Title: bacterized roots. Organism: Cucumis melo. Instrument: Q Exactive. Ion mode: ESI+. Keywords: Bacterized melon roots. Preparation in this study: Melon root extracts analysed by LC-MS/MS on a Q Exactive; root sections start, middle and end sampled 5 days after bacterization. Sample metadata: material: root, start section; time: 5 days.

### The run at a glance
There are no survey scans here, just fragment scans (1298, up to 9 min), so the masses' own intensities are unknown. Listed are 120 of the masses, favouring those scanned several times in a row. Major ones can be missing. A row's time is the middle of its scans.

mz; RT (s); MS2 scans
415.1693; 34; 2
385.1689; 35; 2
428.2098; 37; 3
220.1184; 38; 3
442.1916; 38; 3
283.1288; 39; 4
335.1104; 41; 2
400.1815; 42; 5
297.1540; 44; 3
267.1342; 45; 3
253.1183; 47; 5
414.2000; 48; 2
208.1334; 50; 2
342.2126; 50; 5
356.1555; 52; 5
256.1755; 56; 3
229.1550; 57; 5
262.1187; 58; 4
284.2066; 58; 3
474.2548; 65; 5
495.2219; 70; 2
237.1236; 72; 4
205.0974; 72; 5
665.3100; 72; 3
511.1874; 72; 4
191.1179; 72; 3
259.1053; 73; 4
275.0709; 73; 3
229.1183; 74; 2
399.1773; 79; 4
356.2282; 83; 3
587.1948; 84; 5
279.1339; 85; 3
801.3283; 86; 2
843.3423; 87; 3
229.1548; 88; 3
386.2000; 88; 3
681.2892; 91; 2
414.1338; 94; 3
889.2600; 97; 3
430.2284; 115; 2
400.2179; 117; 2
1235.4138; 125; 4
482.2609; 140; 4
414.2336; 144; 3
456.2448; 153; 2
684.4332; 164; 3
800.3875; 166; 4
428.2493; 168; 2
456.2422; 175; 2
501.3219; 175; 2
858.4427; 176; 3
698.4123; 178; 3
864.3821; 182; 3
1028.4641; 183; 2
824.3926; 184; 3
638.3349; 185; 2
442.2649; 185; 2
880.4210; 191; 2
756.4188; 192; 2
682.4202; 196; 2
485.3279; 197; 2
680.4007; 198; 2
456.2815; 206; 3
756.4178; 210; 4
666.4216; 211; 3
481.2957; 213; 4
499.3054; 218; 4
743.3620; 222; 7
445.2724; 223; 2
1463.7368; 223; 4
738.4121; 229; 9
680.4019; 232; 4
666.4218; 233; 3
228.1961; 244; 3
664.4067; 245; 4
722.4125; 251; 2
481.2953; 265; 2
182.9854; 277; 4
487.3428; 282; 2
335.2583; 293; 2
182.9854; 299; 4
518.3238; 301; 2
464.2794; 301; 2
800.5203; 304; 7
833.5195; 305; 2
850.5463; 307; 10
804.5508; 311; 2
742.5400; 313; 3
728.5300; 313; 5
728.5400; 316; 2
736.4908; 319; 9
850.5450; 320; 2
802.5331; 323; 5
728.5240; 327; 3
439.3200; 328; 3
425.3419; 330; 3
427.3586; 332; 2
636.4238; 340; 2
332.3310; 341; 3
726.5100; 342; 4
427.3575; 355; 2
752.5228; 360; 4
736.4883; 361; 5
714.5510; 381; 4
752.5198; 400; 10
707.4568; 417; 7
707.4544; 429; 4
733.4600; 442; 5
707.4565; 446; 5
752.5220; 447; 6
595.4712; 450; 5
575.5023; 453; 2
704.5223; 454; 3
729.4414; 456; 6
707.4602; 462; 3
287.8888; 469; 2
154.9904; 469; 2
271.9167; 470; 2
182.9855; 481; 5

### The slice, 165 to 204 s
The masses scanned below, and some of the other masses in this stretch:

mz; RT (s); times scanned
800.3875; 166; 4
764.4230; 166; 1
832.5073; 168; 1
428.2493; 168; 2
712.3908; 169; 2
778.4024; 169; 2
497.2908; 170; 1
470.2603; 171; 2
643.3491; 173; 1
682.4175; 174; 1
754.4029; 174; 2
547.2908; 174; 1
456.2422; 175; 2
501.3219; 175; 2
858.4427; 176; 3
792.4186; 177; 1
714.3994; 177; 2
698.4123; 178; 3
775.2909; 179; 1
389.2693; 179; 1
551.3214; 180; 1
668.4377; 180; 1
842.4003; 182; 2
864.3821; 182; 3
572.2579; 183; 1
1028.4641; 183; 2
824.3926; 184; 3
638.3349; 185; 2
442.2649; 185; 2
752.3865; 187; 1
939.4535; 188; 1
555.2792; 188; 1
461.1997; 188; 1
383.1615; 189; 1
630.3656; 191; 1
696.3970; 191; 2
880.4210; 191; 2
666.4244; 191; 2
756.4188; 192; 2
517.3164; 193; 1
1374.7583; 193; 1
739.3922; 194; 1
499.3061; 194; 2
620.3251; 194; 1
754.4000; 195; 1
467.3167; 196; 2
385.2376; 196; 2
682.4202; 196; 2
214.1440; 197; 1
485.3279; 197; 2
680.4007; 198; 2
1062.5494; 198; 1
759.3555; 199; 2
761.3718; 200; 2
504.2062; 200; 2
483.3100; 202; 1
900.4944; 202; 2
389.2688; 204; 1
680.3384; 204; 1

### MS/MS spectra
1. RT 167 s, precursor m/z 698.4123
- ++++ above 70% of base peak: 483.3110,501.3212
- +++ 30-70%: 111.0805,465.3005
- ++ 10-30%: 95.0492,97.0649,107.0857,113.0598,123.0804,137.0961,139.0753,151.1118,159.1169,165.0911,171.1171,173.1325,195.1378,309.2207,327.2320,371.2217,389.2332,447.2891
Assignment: Tentatively CC(C)(O)C=CC(=O)C(C)(O)C1C(O)CC2(C)C3CC=C4C(CC(OC5OC(CO)C(O)C(O)C5O)C(O)C4(C)C)C3(C)C(=O)CC12C or a related isomer (C36H56O12, [M+NH4]+). Estimated probability 0.51. Class: Steroids and steroid derivatives.
Peaks:
  95.0492 = C6H7O+
  97.0649 = C6H9O+
  107.0857 = C8H11+
  111.0805 = C7H11O+
  113.0598 = C6H9O2+
  123.0804 = C8H11O+
  137.0961 = C9H13O+
  139.0753 = C8H11O2+
  151.1118 = C10H15O+
  159.1169 = C12H15+
  165.0911 = C10H13O2+
  171.1171 = C13H15+
  173.1325 = C13H17+
  195.1378 = C12H19O2+
  309.2207 = C22H29O+
  327.2320 = C22H31O2+
  371.2217 = C23H31O4+
  389.2332 = C23H33O5+
  501.3212 = C30H45O6+

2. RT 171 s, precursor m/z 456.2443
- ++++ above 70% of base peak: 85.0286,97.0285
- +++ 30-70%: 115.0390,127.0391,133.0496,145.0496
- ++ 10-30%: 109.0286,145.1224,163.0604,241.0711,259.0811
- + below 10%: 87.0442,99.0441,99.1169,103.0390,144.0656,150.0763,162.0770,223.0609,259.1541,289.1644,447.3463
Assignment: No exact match. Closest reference: 3-Hexenylvicianoside, CCC=CCCOC1OC(COC2OCC(O)C(O)C2O)C(O)C(O)C1O ([M+NH4]+ 412.2177), shifted by +44.0262 (+C2H4O). Likely C19H34O11, observed as [M+NH4]+. The scaffold is a hypothesis.
Peaks:
  85.0286 = C4H5O2+
  97.0285 = C5H5O2+
  99.0441 = C5H7O2+
  103.0390 = C4H7O3+
  109.0286 = C6H5O2+
  115.0390 = C5H7O3+
  127.0391 = C6H7O3+
  133.0496 = C5H9O4+
  145.0496 = C6H9O4+
  145.1224 = C8H17O2+
  150.0763 = C5H12NO4+
  163.0604 = C6H11O5+
  223.0609 = C11H11O5+
  241.0711 = C11H13O6+
  259.1541 = C13H23O5+
  289.1644 = C14H25O6+

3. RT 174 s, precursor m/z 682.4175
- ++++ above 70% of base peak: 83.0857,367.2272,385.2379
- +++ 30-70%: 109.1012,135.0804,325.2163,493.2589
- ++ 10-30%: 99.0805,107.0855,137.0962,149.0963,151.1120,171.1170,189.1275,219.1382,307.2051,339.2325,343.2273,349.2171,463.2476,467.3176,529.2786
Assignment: C36H60NO11+; most likely C36H56O11 as [M+NH4]+. No structure assigned. Estimated probability 0.96. Class: Steroids and steroid derivatives.
Peaks:
  83.0857 = C6H11+
  99.0805 = C6H11O+
  107.0855 = C8H11+
  109.1012 = C8H13+
  135.0804 = C9H11O+
  137.0962 = C9H13O+
  149.0963 = C10H13O+
  151.1120 = C10H15O+
  171.1170 = C13H15+
  189.1275 = C13H17O+
  219.1382 = C14H19O2+
  307.2051 = C22H27O+
  325.2163 = C22H29O2+
  339.2325 = C23H31O2+
  343.2273 = C22H31O3+
  349.2171 = C24H29O2+
  367.2272 = C24H31O3+
  385.2379 = C24H33O4+

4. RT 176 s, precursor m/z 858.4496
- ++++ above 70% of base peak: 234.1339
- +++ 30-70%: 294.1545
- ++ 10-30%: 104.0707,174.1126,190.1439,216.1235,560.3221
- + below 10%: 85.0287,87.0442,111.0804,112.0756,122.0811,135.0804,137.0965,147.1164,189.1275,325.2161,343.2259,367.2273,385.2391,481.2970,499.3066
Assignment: Composition C42H68NO17+; not identified further. Estimated probability 0.92.
Peaks:
  85.0287 = C4H5O2+
  87.0442 = C4H7O2+
  104.0707 = C4H10NO2+
  111.0804 = C7H11O+
  112.0756 = C6H10NO+
  122.0811 = C4H12NO3+
  135.0804 = C9H11O+
  137.0965 = C9H13O+
  147.1164 = C11H15+
  174.1126 = C8H16NO3+
  189.1275 = C13H17O+
  190.1439 = C9H20NO3+
  216.1235 = C10H18NO4+
  234.1339 = C10H20NO5+
  294.1545 = C12H24NO7+
  325.2161 = C22H29O2+
  343.2259 = C22H31O3+
  367.2273 = C24H31O3+
  385.2391 = C24H33O4+
  481.2970 = C30H41O5+
  499.3066 = C30H43O6+
  560.3221 = C31H46NO8+

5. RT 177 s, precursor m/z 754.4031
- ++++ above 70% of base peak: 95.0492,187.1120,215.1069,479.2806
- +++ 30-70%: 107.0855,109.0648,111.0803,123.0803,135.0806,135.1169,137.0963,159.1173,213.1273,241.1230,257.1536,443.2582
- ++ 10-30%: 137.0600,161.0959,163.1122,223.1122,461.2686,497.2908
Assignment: C38H60NO14+; most likely C38H56O14 as [M+NH4]+. No structure assigned. Estimated probability 0.84. Class: Steroids and steroid derivatives.
Peaks:
  95.0492 = C6H7O+
  107.0855 = C8H11+
  109.0648 = C7H9O+
  111.0803 = C7H11O+
  123.0803 = C8H11O+
  135.0806 = C9H11O+
  135.1169 = C10H15+
  137.0600 = C8H9O2+
  137.0963 = C9H13O+
  159.1173 = C12H15+
  161.0959 = C11H13O+
  163.1122 = C11H15O+
  187.1120 = C13H15O+
  213.1273 = C15H17O+
  215.1069 = C14H15O2+
  223.1122 = C16H15O+
  241.1230 = C16H17O2+
  257.1536 = C17H21O2+
  497.2908 = C30H41O6+

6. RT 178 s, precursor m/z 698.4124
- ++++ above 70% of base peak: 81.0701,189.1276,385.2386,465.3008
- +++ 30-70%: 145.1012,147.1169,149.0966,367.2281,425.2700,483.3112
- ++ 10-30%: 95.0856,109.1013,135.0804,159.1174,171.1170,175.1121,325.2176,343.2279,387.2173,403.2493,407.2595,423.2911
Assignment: C36H60NO12+; most likely C36H56O12 as [M+NH4]+. No structure assigned. Estimated probability 0.99. Class: Steroids and steroid derivatives.
Ranked candidates for C36H56O12 [M+NH4]+:
  CC(=CC1CC(C)(O)C2C(CC3(C)C4C(O)C=C5C(CC(OC6OC(CO)C(O)C(O)C6O)C(O)C5(C)C)C4(C)C(=O)CC23C)O1)CO (0.07)
  CC(C)(O)C=CC(O)C(C)(O)C1C(O)CC2(C)C3CC=C4C(CC(OC5OC(CO)C(O)C(O)C5O)C(=O)C4(C)C)C3(C)C(=O)CC12C (in silico) (0.06)
  none of these (0.87)
Peaks:
  81.0701 = C6H9+
  95.0856 = C7H11+
  109.1013 = C8H13+
  135.0804 = C9H11O+
  145.1012 = C11H13+
  147.1169 = C11H15+
  149.0966 = C10H13O+
  159.1174 = C12H15+
  171.1170 = C13H15+
  175.1121 = C12H15O+
  189.1276 = C13H17O+
  325.2176 = C22H29O2+
  343.2279 = C22H31O3+
  367.2281 = C24H31O3+
  385.2386 = C24H33O4+
  387.2173 = C23H31O5+
  403.2493 = C24H35O5+

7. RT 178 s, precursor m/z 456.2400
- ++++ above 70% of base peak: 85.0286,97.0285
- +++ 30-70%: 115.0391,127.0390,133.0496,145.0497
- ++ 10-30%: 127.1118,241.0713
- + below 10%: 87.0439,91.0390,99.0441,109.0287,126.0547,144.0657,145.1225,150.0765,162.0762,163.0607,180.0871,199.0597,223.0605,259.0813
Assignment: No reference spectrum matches. Formula candidates: C26H34NO6+, score 0.22. Low-mass fragments fit 162.0762 C6H12NO4+, 145.0497 C6H9O4+, 144.0657 C6H10NO3+, 127.1118 C8H15O+, 127.0390 C6H7O3+, 115.0391 C5H7O3+, 109.0287 C6H5O2+, 97.0285 C5H5O2+, 85.0286 C4H5O2+.

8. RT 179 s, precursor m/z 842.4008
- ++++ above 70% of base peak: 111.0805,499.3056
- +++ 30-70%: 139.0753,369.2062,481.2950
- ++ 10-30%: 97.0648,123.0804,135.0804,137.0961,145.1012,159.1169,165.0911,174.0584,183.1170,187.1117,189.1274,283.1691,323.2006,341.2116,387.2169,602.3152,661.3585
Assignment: Ion formula probably C41H64NO15S+. Estimated probability 0.69.
Peaks:
  97.0648 = C6H9O+
  111.0805 = C7H11O+
  123.0804 = C8H11O+
  135.0804 = C9H11O+
  137.0961 = C9H13O+
  139.0753 = C8H11O2+
  145.1012 = C11H13+
  159.1169 = C12H15+
  165.0911 = C10H13O2+
  174.0584 = C7H12NO2S+
  183.1170 = C14H15+
  187.1117 = C13H15O+
  189.1274 = C13H17O+
  283.1691 = C19H23O2+
  323.2006 = C22H27O2+
  341.2116 = C22H29O3+
  369.2062 = C23H29O4+
  387.2169 = C23H31O5+
  481.2950 = C30H41O5+
  499.3056 = C30H43O6+

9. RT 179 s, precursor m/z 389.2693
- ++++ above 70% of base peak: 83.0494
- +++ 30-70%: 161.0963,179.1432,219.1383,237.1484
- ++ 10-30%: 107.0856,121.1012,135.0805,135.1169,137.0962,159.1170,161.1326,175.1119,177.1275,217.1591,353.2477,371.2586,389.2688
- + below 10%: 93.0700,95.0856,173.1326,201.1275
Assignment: Composition C24H37O4+; not identified further. Estimated probability 0.99.
Peaks:
  83.0494 = C5H7O+
  93.0700 = C7H9+
  95.0856 = C7H11+
  107.0856 = C8H11+
  121.1012 = C9H13+
  135.0805 = C9H11O+
  135.1169 = C10H15+
  137.0962 = C9H13O+
  159.1170 = C12H15+
  161.0963 = C11H13O+
  161.1326 = C12H17+
  173.1326 = C13H17+
  175.1119 = C12H15O+
  177.1275 = C12H17O+
  179.1432 = C12H19O+
  201.1275 = C14H17O+
  217.1591 = C15H21O+
  219.1383 = C14H19O2+
  237.1484 = C14H21O3+
  353.2477 = C24H33O2+ (2 H2O lost)
  371.2586 = C24H35O3+ (H2O lost)
  389.2688 = C24H37O4+ (precursor)

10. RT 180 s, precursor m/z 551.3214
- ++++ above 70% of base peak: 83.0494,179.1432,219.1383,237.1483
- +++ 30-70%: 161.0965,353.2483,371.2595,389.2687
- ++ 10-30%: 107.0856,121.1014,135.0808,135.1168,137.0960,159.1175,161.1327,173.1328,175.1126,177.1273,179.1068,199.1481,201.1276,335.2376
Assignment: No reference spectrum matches. Formula candidates: C30H47O9+, score 0.84. If C30H47O9+: assigned ions: 389.2687 C24H37O4+, 371.2595 C24H35O3+, 353.2483 C24H33O2+, 237.1483 C14H21O3+, 219.1383 C14H19O2+, 201.1276 C14H17O+, 199.1481 C15H19+, 179.1432 C12H19O+, 179.1068 C11H15O2+, 177.1273 C12H17O+, 175.1126 C12H15O+, 173.1328 C13H17+, 161.1327 C12H17+, 161.0965 C11H13O+, 159.1175 C12H15+, 137.0960 C9H13O+, 135.1168 C10H15+, 135.0808 C9H11O+, 121.1014 C9H13+, 107.0856 C8H11+, 83.0494 C5H7O+. Precursor loses C6H10O5 to 389.2687.

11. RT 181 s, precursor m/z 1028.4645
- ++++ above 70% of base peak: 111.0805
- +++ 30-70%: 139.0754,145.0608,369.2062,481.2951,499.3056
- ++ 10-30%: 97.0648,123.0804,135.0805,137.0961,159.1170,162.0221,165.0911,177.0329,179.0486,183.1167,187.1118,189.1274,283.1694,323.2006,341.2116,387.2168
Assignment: C48H74N3O19S+; most likely C48H73N3O19S as [M+H]+. No structure assigned. Estimated probability 0.73. Class: Steroids and steroid derivatives.
Peaks:
  97.0648 = C6H9O+
  111.0805 = C7H11O+
  123.0804 = C8H11O+
  135.0805 = C9H11O+
  137.0961 = C9H13O+
  139.0754 = C8H11O2+
  145.0608 = C5H9N2O3+
  159.1170 = C12H15+
  162.0221 = C5H8NO3S+
  165.0911 = C10H13O2+
  183.1167 = C14H15+
  187.1118 = C13H15O+
  189.1274 = C13H17O+

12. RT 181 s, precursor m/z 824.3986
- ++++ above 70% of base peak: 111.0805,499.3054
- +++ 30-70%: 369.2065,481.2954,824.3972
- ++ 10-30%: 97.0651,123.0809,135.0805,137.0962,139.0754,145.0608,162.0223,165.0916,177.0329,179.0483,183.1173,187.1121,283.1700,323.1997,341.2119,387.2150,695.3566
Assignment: Ion formula probably C40H62N3O13S+. Estimated probability 0.52.
Peaks:
  97.0651 = C6H9O+
  111.0805 = C7H11O+
  123.0809 = C8H11O+
  135.0805 = C9H11O+
  137.0962 = C9H13O+
  139.0754 = C8H11O2+
  145.0608 = C5H9N2O3+
  162.0223 = C5H8NO3S+
  165.0916 = C10H13O2+
  183.1173 = C14H15+
  187.1121 = C13H15O+
  283.1700 = C19H23O2+
  695.3566 = C35H55N2O10S+
  824.3972 = C40H62N3O13S+ (precursor)

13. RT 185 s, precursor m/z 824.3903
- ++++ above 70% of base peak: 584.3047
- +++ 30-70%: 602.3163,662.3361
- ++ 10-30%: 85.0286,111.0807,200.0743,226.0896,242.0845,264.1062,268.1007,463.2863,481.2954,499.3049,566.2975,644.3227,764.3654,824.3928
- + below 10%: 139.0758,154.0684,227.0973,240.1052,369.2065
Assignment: Ion formula probably C41H62NO14S+. Estimated probability 0.50.
Peaks:
  85.0286 = C4H5O2+
  111.0807 = C7H11O+
  139.0758 = C8H11O2+
  154.0684 = C8H12NS+
  200.0743 = C9H14NO2S+
  226.0896 = C11H16NO2S+
  240.1052 = C12H18NO2S+
  242.0845 = C11H16NO3S+
  264.1062 = C14H18NO2S+
  268.1007 = C13H18NO3S+
  369.2065 = C23H29O4+
  481.2954 = C30H41O5+
  499.3049 = C30H43O6+
  662.3361 = C35H52NO9S+
  764.3654 = C39H58NO12S+ (C2H4O2 lost)
  824.3928 = C41H62NO14S+ (precursor)

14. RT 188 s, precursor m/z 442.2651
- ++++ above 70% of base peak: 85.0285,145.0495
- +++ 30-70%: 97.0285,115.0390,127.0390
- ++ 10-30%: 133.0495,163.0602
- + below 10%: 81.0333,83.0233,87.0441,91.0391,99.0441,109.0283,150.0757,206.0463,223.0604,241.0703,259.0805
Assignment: Neutral formula C19H36O10 ([M+NH4]+); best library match 2-octoxy-6-[[(2S,3R,4S,5R)-3,4,5-trihydroxyoxan-2-yl]oxymethyl]oxane-3,4,5-triol, SMILES O(CCCCCCCC)C1OC(COC2OCC(O)C(O)C2O)C(O)C(O)C1O. Isomers are not excluded.
Peaks:
  81.0333 = C5H5O+
  85.0285 = C4H5O2+
  87.0441 = C4H7O2+
  91.0391 = C3H7O3+
  97.0285 = C5H5O2+
  99.0441 = C5H7O2+
  109.0283 = C6H5O2+
  115.0390 = C5H7O3+
  127.0390 = C6H7O3+
  133.0495 = C5H9O4+
  145.0495 = C6H9O4+
  150.0757 = C5H12NO4+
  163.0602 = C6H11O5+
  223.0604 = C11H11O5+
  241.0703 = C11H13O6+

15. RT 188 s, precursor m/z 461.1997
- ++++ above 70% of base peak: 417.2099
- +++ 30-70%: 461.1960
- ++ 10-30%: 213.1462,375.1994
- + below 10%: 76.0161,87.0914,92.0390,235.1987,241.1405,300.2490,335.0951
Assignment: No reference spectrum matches. No formula scored well. Precursor loses CO2 to 417.2099, C3H2O3 to 375.1994.

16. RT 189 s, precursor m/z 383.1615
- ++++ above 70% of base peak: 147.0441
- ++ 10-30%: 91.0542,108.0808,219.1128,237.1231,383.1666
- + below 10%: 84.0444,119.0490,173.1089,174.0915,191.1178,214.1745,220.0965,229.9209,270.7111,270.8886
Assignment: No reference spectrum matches. Formula candidates: C21H23N2O5+, score 0.24. Low-mass fragments fit 108.0808 C7H10N+, 91.0542 C7H7+. Commonly read as 91.0542 (benzyl or tropylium), though other structures fit.

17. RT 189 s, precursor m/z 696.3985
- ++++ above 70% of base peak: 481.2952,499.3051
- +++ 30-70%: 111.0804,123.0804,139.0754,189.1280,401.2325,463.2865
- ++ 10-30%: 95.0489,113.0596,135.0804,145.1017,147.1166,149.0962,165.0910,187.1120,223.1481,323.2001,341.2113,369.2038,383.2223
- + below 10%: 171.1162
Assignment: Tentative: arvenin III (C36H54O12, [M+NH4]+), CC(C)(O)C=CC(=O)C(C)(O)C1C(O)CC2(C)C3CC=C4C(CC(OC5OC(CO)C(O)C(O)C5O)C(=O)C4(C)C)C3(C)C(=O)CC12C, or a close isomer.
Peaks:
  95.0489 = C6H7O+
  111.0804 = C7H11O+
  113.0596 = C6H9O2+
  123.0804 = C8H11O+
  135.0804 = C9H11O+
  139.0754 = C8H11O2+
  145.1017 = C11H13+
  147.1166 = C11H15+
  149.0962 = C10H13O+
  171.1162 = C13H15+
  187.1120 = C13H15O+
  189.1280 = C13H17O+
  223.1481 = C17H19+
  341.2113 = C22H29O3+
  499.3051 = C30H43O6+

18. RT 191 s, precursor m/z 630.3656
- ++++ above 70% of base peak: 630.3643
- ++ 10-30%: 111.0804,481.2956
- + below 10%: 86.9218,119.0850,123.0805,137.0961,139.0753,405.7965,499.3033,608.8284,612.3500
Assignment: Ion formula probably C35H52NO9+. Another ion of the same compound would help confirm this. Estimated probability 0.60.
Peaks:
  111.0804 = C7H11O+
  119.0850 = C9H11+
  123.0805 = C8H11O+
  137.0961 = C9H13O+
  139.0753 = C8H11O2+
  481.2956 = C30H41O5+
  630.3643 = C35H52NO9+ (precursor)

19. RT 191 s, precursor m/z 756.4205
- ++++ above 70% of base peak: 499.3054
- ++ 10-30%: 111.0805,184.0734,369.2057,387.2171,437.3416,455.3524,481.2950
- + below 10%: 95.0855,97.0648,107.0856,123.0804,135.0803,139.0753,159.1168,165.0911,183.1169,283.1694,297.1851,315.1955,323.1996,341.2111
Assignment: C38H62NO14+; most likely C38H58O14 as [M+NH4]+. No structure assigned. Estimated probability 0.72. Class: Steroids and steroid derivatives.
Ranked candidates for C38H58O14 [M+NH4]+:
  CC(=O)OC(C)(C)C=CC(=O)C(C)(O)C1C(O)CC2(C)C3C(O)C=C4C(CC(OC5OC(CO)C(O)C(O)C5O)C(O)C4(C)C)C3(C)C(=O)CC12C (in silico) (0.10)
  none of these (0.90)
Peaks:
  111.0805 = C7H11O+
  123.0804 = C8H11O+
  135.0803 = C9H11O+
  139.0753 = C8H11O2+
  159.1168 = C12H15+
  165.0911 = C10H13O2+
  183.1169 = C14H15+
  283.1694 = C19H23O2+
  315.1955 = C20H27O3+
  323.1996 = C22H27O2+
  341.2111 = C22H29O3+
  369.2057 = C23H29O4+
  387.2171 = C23H31O5+
  437.3416 = C30H45O2+
  455.3524 = C30H47O3+
  499.3054 = C30H43O6+

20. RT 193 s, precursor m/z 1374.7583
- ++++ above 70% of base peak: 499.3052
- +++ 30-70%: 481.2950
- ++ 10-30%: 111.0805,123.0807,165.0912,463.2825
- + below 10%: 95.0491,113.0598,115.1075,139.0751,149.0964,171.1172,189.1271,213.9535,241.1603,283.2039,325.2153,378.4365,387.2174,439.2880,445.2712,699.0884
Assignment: Elutes with scan 17, and the two masses fit one molecule, C36H54O12, as [M+NH4]+ there and [2M+NH4]+ here. The ion is then C72H112NO24+.
Peaks:
  111.0805 = C7H11O+
  113.0598 = C6H9O2+
  123.0807 = C8H11O+
  139.0751 = C8H11O2+
  165.0912 = C10H13O2+
  171.1172 = C13H15+
  189.1271 = C13H17O+
  325.2153 = C22H29O2+
  463.2825 = C30H39O4+
  481.2950 = C30H41O5+
  499.3052 = C30H43O6+

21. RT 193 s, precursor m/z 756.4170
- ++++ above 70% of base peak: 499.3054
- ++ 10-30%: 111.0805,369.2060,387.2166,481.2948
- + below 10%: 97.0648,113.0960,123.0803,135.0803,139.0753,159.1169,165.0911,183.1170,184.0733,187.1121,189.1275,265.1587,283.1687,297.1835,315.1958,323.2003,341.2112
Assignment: C38H62NO14+; most likely C38H58O14 as [M+NH4]+. No structure assigned. Estimated probability 0.72.
Ranked candidates for C38H58O14 [M+NH4]+:
  CC(=O)OC(C)(C)C=CC(=O)C(C)(O)C1C(O)CC2(C)C3C(O)C=C4C(CC(OC5OC(CO)C(O)C(O)C5O)C(O)C4(C)C)C3(C)C(=O)CC12C (in silico) (0.10)
  none of these (0.90)
Peaks:
  97.0648 = C6H9O+
  111.0805 = C7H11O+
  123.0803 = C8H11O+
  135.0803 = C9H11O+
  139.0753 = C8H11O2+
  165.0911 = C10H13O2+
  183.1170 = C14H15+
  187.1121 = C13H15O+
  189.1275 = C13H17O+
  283.1687 = C19H23O2+
  315.1958 = C20H27O3+
  323.2003 = C22H27O2+
  341.2112 = C22H29O3+
  369.2060 = C23H29O4+
  387.2166 = C23H31O5+
  499.3054 = C30H43O6+

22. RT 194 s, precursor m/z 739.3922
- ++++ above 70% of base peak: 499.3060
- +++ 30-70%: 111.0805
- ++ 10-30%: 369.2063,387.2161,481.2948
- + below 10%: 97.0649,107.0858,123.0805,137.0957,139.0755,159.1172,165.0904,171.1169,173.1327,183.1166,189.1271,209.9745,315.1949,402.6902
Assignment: Comes out with scan 19, and together they fit one molecule, C38H58O14, as [M+NH4]+ there and [M+H]+ here. That would make the ion C38H59O14+.
Ranked candidates for C38H58O14 [M+H]+:
  CC(=O)OC(C)(C)C=CC(=O)C(C)(O)C1C(O)CC2(C)C3C(O)C=C4C(CC(OC5OC(CO)C(O)C(O)C5O)C(O)C4(C)C)C3(C)C(=O)CC12C (in silico) (0.15)
  none of these (0.85)
Peaks:
  111.0805 = C7H11O+
  123.0805 = C8H11O+
  137.0957 = C9H13O+
  139.0755 = C8H11O2+
  165.0904 = C10H13O2+
  171.1169 = C13H15+
  183.1166 = C14H15+
  189.1271 = C13H17O+
  315.1949 = C20H27O3+
  369.2063 = C23H29O4+
  387.2161 = C23H31O5+
  481.2948 = C30H41O5+
  499.3060 = C30H43O6+

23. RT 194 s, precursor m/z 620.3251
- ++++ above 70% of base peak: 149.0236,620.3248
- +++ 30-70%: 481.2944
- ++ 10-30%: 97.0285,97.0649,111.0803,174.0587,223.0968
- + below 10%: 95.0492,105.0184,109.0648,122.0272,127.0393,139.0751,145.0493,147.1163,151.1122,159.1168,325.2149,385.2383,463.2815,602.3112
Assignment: C33H50NO8S+; most likely C33H49NO8S as [M+H]+. No structure assigned. A better scan would help confirm this. Estimated probability 0.70.
Peaks:
  95.0492 = C6H7O+
  97.0285 = C5H5O2+
  97.0649 = C6H9O+
  105.0184 = C3H5O4+
  109.0648 = C7H9O+
  111.0803 = C7H11O+
  122.0272 = C3H8NO2S+
  127.0393 = C6H7O3+
  139.0751 = C8H11O2+
  145.0493 = C6H9O4+
  147.1163 = C11H15+
  149.0236 = C8H5O3+
  151.1122 = C10H15O+
  159.1168 = C12H15+
  174.0587 = C7H12NO2S+
  223.0968 = C12H15O4+
  325.2149 = C22H29O2+
  385.2383 = C24H33O4+
  481.2944 = C30H41O5+
  620.3248 = C33H50NO8S+ (precursor)

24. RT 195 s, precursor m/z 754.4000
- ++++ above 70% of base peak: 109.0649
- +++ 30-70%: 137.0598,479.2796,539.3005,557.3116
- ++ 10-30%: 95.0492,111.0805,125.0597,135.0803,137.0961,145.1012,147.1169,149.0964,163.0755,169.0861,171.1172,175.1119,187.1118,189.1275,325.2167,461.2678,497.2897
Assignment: C38H60NO14+; most likely C38H56O14 as [M+NH4]+. No structure assigned. Estimated probability 0.86.
Peaks:
  95.0492 = C6H7O+
  109.0649 = C7H9O+
  111.0805 = C7H11O+
  125.0597 = C7H9O2+
  135.0803 = C9H11O+
  137.0598 = C8H9O2+
  137.0961 = C9H13O+
  145.1012 = C11H13+
  147.1169 = C11H15+
  149.0964 = C10H13O+
  163.0755 = C10H11O2+
  169.0861 = C9H13O3+
  171.1172 = C13H15+
  175.1119 = C12H15O+
  187.1118 = C13H15O+
  189.1275 = C13H17O+
  325.2167 = C22H29O2+
  497.2897 = C30H41O6+
  557.3116 = C32H45O8+

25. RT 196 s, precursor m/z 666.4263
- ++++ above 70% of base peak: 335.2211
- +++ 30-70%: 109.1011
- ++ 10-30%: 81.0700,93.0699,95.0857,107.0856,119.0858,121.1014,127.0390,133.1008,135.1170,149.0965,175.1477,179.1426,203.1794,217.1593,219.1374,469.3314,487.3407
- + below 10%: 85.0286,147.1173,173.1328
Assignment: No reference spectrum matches. No formula scored well. Low-mass fragments fit 173.1328 C13H17+, 149.0965 C10H13O+, 147.1173 C11H15+, 135.1170 C10H15+, 133.1008 C10H13+, 127.0390 C6H7O3+, 121.1014 C9H13+, 119.0858 C9H11+, 109.1011 C8H13+, 107.0856 C8H11+, 95.0857 C7H11+, 93.0699 C7H9+, 85.0286 C4H5O2+, 81.0700 C6H9+.

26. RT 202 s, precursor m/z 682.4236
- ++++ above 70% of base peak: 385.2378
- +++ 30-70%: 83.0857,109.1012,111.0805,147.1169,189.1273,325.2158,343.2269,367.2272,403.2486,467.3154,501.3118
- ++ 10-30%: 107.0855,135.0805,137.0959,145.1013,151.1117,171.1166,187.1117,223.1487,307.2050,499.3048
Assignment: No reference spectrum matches. Formula candidates: C40H61NO6P+, score 0.18. Low-mass fragments fit 171.1166 C13H15+, 151.1117 C10H15O+, 147.1169 C11H15+, 145.1013 C11H13+, 137.0959 C9H13O+, 135.0805 C9H11O+, 111.0805 C7H11O+, 109.1012 C8H13+, 107.0855 C8H11+, 83.0857 C6H11+.

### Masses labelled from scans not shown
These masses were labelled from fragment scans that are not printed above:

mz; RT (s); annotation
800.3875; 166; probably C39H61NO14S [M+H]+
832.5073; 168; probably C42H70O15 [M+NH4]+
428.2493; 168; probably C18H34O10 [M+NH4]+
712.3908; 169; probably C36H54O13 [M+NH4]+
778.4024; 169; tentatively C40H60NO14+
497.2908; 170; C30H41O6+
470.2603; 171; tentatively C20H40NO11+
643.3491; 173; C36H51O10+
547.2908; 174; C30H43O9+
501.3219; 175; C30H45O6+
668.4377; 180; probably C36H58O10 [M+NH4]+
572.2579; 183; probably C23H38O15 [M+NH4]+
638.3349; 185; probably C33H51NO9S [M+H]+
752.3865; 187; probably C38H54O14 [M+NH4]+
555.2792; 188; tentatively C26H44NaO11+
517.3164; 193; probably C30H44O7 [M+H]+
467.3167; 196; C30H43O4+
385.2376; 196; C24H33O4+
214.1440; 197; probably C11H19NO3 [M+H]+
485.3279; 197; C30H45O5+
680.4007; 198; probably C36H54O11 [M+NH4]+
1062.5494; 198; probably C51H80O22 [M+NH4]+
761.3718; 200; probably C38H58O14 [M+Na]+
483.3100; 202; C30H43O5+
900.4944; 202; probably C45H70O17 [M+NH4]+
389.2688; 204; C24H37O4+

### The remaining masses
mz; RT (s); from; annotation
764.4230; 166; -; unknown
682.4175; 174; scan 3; probably C36H56O11 [M+NH4]+
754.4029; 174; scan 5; probably C38H56O14 [M+NH4]+
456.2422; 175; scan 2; probably C19H34O11 [M+NH4]+
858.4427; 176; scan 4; C42H68NO17+
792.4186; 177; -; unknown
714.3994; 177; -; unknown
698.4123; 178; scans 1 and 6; tentatively CC(C)(O)C=CC(=O)C(C)(O)C1C(O)CC2(C)C3CC=C4C(CC(OC5OC(CO)C(O)C(O)C5O)C(O)C4(C)C)C3(C)C(=O)CC12C or an isomer, C36H56O12 [M+NH4]+
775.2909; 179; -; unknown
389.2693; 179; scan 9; C24H37O4+
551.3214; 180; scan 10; unknown
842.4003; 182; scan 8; tentatively C41H64NO15S+
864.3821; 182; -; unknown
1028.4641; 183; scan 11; probably C48H73N3O19S [M+H]+
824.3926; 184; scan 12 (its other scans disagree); tentatively C40H62N3O13S+
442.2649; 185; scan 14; putatively 2-octoxy-6-[[(2S,3R,4S,5R)-3,4,5-trihydroxyoxan-2-yl]oxymethyl]oxane-3,4,5-triol or an isomer, C19H36O10 [M+NH4]+
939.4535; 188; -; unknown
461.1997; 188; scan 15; unknown
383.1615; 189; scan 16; unknown
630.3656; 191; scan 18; tentatively C35H52NO9+
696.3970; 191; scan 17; tentatively arvenin III or an isomer, C36H54O12 [M+NH4]+
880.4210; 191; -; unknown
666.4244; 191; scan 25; unknown
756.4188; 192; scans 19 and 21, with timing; probably [M+NH4]+ of the molecule that gives 739.3922 (C38H58O14)
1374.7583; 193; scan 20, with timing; probably [2M+NH4]+ of the molecule that gives 696.3970 (tentatively arvenin III or an isomer)
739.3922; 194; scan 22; probably C38H58O14 [M+H]+
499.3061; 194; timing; probably [M+H-H2O]+ of the molecule that gives 517.3164 (C30H44O7)
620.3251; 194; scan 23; probably C33H49NO8S [M+H]+
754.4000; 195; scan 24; probably C38H56O14 [M+NH4]+
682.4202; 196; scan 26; unknown
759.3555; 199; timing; probably [M+Na]+ of the molecule that gives 754.4000 (C38H56O14)
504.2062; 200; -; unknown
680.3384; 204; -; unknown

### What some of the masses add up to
- At 191 s, 2 masses probably come from one molecule, tentatively arvenin III or an isomer (C36H54O12): 696.3970 [M+NH4]+ and 1374.7583 [2M+NH4]+.
- At 193 s, 2 masses probably come from one molecule, C30H44O7: 517.3164 [M+H]+ and 499.3061 [M+H-H2O]+.
- At 194 s, 2 masses probably come from one molecule, C38H58O14: 739.3922 [M+H]+ and 756.4188 [M+NH4]+.
- At 195 s, 2 masses probably come from one molecule, C38H56O14: 754.4000 [M+NH4]+ and 759.3555 [M+Na]+.